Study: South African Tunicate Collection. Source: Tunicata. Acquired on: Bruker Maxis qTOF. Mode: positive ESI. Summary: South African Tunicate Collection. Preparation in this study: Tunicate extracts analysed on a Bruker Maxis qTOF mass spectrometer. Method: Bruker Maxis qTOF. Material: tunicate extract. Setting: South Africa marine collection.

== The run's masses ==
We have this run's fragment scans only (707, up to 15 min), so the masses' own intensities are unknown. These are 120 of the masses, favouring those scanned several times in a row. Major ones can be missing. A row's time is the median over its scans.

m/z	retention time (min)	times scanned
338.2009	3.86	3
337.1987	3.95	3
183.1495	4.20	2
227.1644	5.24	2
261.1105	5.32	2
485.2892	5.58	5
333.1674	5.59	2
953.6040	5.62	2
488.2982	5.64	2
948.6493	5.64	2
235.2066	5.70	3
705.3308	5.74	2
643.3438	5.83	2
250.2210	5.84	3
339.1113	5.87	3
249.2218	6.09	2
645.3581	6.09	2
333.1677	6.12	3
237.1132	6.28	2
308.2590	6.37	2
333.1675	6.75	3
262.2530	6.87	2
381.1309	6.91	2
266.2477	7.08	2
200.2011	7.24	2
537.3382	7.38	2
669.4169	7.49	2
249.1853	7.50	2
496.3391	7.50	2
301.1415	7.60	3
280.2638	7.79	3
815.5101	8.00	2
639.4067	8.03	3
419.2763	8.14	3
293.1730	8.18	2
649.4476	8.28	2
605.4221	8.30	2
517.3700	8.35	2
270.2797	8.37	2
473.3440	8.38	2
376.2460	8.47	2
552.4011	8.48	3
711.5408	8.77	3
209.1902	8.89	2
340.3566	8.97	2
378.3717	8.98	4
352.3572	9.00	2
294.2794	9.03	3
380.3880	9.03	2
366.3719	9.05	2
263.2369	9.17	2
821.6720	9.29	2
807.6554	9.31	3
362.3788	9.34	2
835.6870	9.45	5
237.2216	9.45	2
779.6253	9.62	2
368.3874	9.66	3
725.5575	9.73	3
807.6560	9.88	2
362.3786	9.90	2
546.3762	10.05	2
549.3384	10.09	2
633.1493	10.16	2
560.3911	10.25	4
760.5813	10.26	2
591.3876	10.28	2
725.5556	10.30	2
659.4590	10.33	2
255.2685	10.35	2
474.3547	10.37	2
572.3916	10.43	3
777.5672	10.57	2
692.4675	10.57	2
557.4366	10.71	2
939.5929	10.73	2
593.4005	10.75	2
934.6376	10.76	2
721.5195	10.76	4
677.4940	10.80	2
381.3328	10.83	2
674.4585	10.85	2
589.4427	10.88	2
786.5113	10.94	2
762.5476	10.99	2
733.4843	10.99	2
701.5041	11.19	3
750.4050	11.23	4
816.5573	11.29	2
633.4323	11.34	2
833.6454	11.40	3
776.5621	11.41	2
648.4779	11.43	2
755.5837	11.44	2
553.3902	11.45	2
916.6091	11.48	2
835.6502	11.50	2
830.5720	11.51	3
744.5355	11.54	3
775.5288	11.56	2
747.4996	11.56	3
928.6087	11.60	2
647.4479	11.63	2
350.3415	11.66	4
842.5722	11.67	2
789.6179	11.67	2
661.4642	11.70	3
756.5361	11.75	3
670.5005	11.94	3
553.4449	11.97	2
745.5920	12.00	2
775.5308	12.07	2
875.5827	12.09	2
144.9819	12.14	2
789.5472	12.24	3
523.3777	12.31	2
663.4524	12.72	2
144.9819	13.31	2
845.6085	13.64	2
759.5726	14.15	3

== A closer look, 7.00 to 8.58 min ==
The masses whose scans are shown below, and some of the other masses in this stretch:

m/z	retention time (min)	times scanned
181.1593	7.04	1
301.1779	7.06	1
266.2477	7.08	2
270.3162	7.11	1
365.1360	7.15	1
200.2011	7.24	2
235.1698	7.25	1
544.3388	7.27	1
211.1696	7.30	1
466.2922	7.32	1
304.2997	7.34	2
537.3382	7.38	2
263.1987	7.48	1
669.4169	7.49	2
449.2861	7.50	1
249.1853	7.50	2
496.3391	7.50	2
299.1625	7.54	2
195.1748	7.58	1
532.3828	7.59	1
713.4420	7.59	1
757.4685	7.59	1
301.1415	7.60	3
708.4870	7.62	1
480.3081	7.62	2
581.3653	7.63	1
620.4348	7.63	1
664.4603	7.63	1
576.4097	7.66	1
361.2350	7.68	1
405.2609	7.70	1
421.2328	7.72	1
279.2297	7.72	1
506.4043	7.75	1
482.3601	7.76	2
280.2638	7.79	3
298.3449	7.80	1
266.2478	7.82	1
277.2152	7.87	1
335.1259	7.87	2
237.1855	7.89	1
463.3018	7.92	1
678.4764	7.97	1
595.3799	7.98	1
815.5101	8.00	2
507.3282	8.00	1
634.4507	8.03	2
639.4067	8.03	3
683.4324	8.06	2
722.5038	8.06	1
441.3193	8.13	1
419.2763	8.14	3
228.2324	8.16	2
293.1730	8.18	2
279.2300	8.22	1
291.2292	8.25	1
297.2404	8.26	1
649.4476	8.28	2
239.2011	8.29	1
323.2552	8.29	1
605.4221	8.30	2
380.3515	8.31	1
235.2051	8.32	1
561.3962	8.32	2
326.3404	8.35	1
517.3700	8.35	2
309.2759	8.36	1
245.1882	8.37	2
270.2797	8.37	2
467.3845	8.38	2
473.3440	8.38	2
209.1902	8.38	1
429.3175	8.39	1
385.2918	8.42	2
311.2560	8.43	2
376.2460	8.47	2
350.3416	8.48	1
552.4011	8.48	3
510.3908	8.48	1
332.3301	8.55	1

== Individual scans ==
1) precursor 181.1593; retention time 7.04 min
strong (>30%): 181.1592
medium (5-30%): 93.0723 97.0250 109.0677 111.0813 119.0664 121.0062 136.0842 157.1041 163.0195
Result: Tentative composition C12H21O+. This scan alone may not settle the call.

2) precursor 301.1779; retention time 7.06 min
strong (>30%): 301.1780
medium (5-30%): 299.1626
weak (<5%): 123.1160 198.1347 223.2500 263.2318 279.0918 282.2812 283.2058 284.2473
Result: Tentative composition C19H25O3+. This scan alone may not settle the call.

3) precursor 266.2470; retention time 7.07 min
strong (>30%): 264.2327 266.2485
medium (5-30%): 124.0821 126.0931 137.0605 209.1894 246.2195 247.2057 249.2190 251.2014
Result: Tentative composition C17H32NO+.

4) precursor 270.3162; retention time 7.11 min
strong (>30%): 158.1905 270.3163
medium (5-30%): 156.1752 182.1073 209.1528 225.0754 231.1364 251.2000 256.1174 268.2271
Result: Tentative composition C18H40N+.

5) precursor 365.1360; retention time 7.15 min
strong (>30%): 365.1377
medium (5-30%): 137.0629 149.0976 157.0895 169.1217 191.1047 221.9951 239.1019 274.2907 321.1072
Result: Tentative composition C20H22NaO5+.

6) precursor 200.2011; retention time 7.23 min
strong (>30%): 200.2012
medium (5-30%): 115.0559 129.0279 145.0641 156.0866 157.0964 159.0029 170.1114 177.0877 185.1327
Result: Tentative composition C12H26NO+.

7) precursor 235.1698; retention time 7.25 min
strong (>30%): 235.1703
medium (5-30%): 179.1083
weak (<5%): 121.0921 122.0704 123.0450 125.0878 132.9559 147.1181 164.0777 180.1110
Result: Likely formula C15H22O2 ([M+H]+, ion C15H23O2+).

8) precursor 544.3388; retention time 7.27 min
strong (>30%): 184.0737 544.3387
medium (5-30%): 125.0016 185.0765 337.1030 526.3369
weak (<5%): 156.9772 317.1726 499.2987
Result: [M+H]+ of LPC 20:4, C28H50NO7P (rule-based lipid annotation).
Assigned peaks: 544.3387 C28H51NO7P+ precursor; 184.0737 C5H15NO4P+

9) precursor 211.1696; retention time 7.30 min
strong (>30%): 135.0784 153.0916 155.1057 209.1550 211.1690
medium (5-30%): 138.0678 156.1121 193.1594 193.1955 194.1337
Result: The ion is C13H23O2+.

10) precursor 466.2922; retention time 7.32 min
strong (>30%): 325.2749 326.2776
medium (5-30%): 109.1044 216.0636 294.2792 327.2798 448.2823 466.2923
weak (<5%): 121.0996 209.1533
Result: LPE 17:1, C22H44NO7P, [M+H]+; lysophosphatidylethanolamine by its class-specific fragments.
Assigned peaks: 466.2923 C22H45NO7P+ precursor; 448.2823 C22H43NO6P+ loss of H2O; 325.2749 C20H37O3+ loss of C2H8NO4P; 294.2792 C19H36NO+ loss of C3H9O6P; 216.0636 C5H15NO6P+; 209.1533 C13H21O2+

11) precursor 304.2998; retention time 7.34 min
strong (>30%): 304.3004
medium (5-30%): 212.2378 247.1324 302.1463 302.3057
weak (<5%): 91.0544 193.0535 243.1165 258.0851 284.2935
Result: The ion is C21H38N+.

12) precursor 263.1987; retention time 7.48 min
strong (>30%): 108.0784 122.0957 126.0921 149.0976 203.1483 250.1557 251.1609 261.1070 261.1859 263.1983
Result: No confident match or formula.

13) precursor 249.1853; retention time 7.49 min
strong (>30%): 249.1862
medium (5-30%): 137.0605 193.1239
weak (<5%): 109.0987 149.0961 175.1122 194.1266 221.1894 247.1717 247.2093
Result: Likely formula C16H24O2 ([M+H]+, ion C16H25O2+).
Assigned peaks: 249.1862 C16H25O2+ precursor; 221.1894 C15H25O+ loss of CO; 193.1239 C12H17O2+ loss of C4H8; 175.1122 C12H15O+ loss of C4H10O; 149.0961 C10H13O+ loss of C6H12O; 137.0605 C8H9O2+ loss of C8H16

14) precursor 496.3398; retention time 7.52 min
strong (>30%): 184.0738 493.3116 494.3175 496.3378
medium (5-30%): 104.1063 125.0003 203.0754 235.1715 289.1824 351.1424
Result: [M+H]+ of LPC 16:0, C24H50NO7P (rule-based lipid annotation).
Assigned peaks: 496.3378 C24H51NO7P+ precursor; 235.1715 C15H23O2+; 184.0738 C5H15NO4P+; 125.0003 C2H6O4P+; 104.1063 C5H14NO+

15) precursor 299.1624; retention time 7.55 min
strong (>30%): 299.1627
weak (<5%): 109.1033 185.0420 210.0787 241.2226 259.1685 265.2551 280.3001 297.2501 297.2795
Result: Tentative composition C12H28O6P+. This spectrum alone may not be enough to confirm it.

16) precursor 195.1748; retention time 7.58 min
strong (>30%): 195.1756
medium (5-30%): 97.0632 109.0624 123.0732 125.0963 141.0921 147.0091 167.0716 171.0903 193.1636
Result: Likely formula C13H22O ([M+H]+, ion C13H23O+).

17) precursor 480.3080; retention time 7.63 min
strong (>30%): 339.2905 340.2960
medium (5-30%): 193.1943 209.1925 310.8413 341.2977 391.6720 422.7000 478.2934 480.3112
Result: The ion is C23H47NO7P+. Class: Glycerophospholipids.
Assigned peaks: 480.3112 C23H47NO7P+ precursor; 339.2905 C21H39O3+ loss of C2H8NO4P; 193.1943 C14H25+

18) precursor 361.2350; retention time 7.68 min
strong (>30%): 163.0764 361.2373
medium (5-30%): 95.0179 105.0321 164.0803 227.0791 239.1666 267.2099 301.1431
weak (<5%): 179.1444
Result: Ranked ion formulas (unconfirmed): C20H34NaO4+, score 0.27.

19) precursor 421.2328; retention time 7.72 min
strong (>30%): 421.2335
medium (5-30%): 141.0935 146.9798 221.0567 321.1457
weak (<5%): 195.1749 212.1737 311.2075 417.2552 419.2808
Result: Tentatively Tri(butoxyethyl)phosphate, CCCCOCCOP(=O)(OCCOCCCC)OCCOCCCC (C18H39O7P, [M+Na]+).

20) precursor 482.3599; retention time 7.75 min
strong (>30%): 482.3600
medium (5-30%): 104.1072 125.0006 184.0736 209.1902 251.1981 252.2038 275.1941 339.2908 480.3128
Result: The ion is C24H53NO6P+. This scan alone may not settle the call.

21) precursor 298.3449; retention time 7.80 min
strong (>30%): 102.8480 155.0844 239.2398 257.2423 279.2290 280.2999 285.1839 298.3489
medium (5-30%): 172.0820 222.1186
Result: Tentative composition C20H44N+. This scan alone may not settle the call. Much of the strong signal is not assigned to this ion.

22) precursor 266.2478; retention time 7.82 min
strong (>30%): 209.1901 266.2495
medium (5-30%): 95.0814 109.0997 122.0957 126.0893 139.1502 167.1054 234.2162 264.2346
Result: The ion is C17H32NO+.

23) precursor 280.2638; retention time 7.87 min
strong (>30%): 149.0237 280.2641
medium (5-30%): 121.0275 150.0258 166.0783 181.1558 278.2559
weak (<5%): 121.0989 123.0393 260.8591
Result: Tentative composition C18H34NO+. Much of the strong signal is not assigned to this ion.

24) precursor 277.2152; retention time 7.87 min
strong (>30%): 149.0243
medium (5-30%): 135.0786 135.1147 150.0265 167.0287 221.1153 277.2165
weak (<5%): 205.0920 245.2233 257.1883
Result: Tentative composition C18H29O2+. This spectrum alone may not be enough to confirm it. Much of the strong signal is not assigned to this ion.

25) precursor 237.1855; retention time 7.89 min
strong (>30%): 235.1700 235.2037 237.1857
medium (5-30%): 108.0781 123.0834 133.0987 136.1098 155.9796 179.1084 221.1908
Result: Tentative composition C15H25O2+.

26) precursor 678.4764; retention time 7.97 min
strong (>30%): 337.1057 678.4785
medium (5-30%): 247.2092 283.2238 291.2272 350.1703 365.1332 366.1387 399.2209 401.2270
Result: Tentative composition C35H68NO11+. This scan alone may not settle the call.

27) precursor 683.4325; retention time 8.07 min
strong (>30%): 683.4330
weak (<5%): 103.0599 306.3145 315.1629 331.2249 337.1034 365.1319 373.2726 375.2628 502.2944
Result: Tentative composition C35H64NaO11+. Another ion of the same compound would help confirm this.

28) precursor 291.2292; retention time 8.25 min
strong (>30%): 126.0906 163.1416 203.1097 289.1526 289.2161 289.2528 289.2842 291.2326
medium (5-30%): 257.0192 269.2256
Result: Tentative composition C19H31O2+. This scan alone may not settle the call. Much of the strong signal is not assigned to this ion.

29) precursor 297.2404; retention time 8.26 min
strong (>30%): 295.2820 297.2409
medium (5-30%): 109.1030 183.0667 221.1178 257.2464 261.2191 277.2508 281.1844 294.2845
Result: Precursor loses 2 H2O to 261.2191.

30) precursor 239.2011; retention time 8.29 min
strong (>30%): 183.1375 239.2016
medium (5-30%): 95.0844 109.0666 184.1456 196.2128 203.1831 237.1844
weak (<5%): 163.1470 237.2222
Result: The ion is C15H27O2+.
Assigned peaks: 239.2016 C15H27O2+ precursor; 183.1375 C11H19O2+ loss of C4H8

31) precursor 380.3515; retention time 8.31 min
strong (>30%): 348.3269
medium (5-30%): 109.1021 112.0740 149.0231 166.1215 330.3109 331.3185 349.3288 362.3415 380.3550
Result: Likely formula C24H45NO2 ([M+H]+, ion C24H46NO2+).
Assigned peaks: 380.3550 C24H46NO2+ precursor; 362.3415 C24H44NO+ loss of H2O; 348.3269 C23H42NO+ loss of CH4O; 109.1021 C8H13+

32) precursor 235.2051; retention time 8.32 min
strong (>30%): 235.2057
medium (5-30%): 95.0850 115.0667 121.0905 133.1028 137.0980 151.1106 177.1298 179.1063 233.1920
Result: Tentative composition C16H27O+.

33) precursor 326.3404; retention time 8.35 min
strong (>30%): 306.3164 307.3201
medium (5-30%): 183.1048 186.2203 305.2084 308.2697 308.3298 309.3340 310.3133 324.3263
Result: The ion is C21H44NO+. This scan alone may not settle the call.

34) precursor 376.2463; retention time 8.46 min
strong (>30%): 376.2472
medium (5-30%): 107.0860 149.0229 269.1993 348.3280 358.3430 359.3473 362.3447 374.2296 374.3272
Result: Low-mass fragments fit 107.0860 C8H11+.

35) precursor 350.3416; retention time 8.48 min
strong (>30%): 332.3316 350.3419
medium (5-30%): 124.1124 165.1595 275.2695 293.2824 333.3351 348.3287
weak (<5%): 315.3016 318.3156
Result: Tentative composition C23H44NO+.
Assigned peaks: 350.3419 C23H44NO+ precursor; 332.3316 C23H42N+ loss of H2O; 318.3156 C22H40N+ loss of CH4O; 293.2824 C20H37O+ loss of C3H7N; 124.1124 C8H14N+

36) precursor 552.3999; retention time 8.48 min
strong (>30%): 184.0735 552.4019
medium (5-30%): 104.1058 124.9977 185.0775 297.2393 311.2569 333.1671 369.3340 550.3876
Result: Level 3: LPC 20:0 | C28H58NO7P | [M+H]+.
Assigned peaks: 552.4019 C28H59NO7P+ precursor; 369.3340 C23H45O3+ loss of C5H14NO4P; 311.2569 C19H35O3+; 184.0735 C5H15NO4P+

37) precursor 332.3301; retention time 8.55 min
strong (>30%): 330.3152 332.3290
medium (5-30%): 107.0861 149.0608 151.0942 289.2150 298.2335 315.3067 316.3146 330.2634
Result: Tentative composition C23H42N+.

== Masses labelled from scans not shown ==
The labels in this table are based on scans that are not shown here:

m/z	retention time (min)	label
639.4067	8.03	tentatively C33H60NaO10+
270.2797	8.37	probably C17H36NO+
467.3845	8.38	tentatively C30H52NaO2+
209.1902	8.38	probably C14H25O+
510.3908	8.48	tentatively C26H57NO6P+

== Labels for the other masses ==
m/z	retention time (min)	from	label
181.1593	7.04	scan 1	tentatively C12H21O+
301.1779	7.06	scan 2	tentatively C19H25O3+
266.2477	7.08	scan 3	tentatively C17H32NO+
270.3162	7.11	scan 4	tentatively C18H40N+
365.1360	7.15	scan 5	tentatively C20H22NaO5+
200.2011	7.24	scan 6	tentatively C12H26NO+
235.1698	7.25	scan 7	probably C15H22O2 [M+H]+
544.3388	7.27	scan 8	LPC 20:4, C28H50NO7P [M+H]+
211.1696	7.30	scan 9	probably C13H23O2+
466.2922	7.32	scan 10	LPE 17:1, C22H44NO7P [M+H]+
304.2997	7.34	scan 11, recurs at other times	probably C21H38N+ (perhaps background, or a peak's tail)
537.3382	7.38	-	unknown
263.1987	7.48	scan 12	unknown
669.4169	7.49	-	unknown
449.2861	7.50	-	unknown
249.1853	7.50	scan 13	probably C16H24O2 [M+H]+
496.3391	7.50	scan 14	LPC 16:0, C24H50NO7P [M+H]+
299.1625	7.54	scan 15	tentatively C12H28O6P+
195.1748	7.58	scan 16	probably C13H22O [M+H]+
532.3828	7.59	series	likely an ethoxylated polymer, in a series 44.026 Da apart in neutral mass
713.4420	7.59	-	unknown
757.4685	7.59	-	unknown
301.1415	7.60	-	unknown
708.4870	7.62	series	likely an ethoxylated polymer, in a series 44.026 Da apart in neutral mass
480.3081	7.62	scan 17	C23H47NO7P+
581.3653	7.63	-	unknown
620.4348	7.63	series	likely an ethoxylated polymer, in a series 44.026 Da apart in neutral mass
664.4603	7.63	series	likely an ethoxylated polymer, in a series 44.026 Da apart in neutral mass
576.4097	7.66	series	likely an ethoxylated polymer, in a series 44.026 Da apart in neutral mass
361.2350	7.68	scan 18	unknown
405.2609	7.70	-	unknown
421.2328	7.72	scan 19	tentatively Tri(butoxyethyl)phosphate, C18H39O7P [M+Na]+, usually a lab contaminant
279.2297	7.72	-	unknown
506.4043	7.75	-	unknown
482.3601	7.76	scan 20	probably C24H53NO6P+
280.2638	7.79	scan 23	tentatively C18H34NO+ (the spectrum may be mixed)
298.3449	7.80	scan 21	tentatively C20H44N+ (the spectrum may be mixed)
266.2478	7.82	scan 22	probably C17H32NO+
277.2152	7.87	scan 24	tentatively C18H29O2+ (the spectrum may be mixed)
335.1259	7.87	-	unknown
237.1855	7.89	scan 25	tentatively C15H25O2+
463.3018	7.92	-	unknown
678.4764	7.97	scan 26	tentatively C35H68NO11+
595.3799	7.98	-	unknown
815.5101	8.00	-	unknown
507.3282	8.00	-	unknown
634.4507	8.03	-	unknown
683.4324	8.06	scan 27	tentatively C35H64NaO11+
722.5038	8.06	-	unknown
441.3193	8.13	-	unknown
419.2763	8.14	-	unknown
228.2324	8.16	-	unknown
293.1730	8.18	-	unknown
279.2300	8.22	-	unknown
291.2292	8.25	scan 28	tentatively C19H31O2+ (the spectrum may be mixed)
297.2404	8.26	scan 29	unknown
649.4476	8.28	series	likely an ethoxylated polymer, in a series 44.026 Da apart in neutral mass
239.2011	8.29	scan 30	C15H27O2+
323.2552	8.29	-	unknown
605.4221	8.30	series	likely an ethoxylated polymer, in a series 44.026 Da apart in neutral mass
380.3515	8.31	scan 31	probably C24H45NO2 [M+H]+
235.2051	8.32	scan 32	tentatively C16H27O+
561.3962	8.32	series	likely an ethoxylated polymer, in a series 44.026 Da apart in neutral mass
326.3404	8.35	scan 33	probably C21H44NO+
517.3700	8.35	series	likely an ethoxylated polymer, in a series 44.026 Da apart in neutral mass
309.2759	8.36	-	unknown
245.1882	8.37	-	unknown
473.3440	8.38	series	likely an ethoxylated polymer, in a series 44.026 Da apart in neutral mass
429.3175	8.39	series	likely an ethoxylated polymer, in a series 44.026 Da apart in neutral mass
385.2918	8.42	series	likely an ethoxylated polymer, in a series 44.026 Da apart in neutral mass
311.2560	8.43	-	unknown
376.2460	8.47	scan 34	unknown
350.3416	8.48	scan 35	tentatively C23H44NO+
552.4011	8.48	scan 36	LPC 20:0, C28H58NO7P [M+H]+
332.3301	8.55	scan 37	tentatively C23H42N+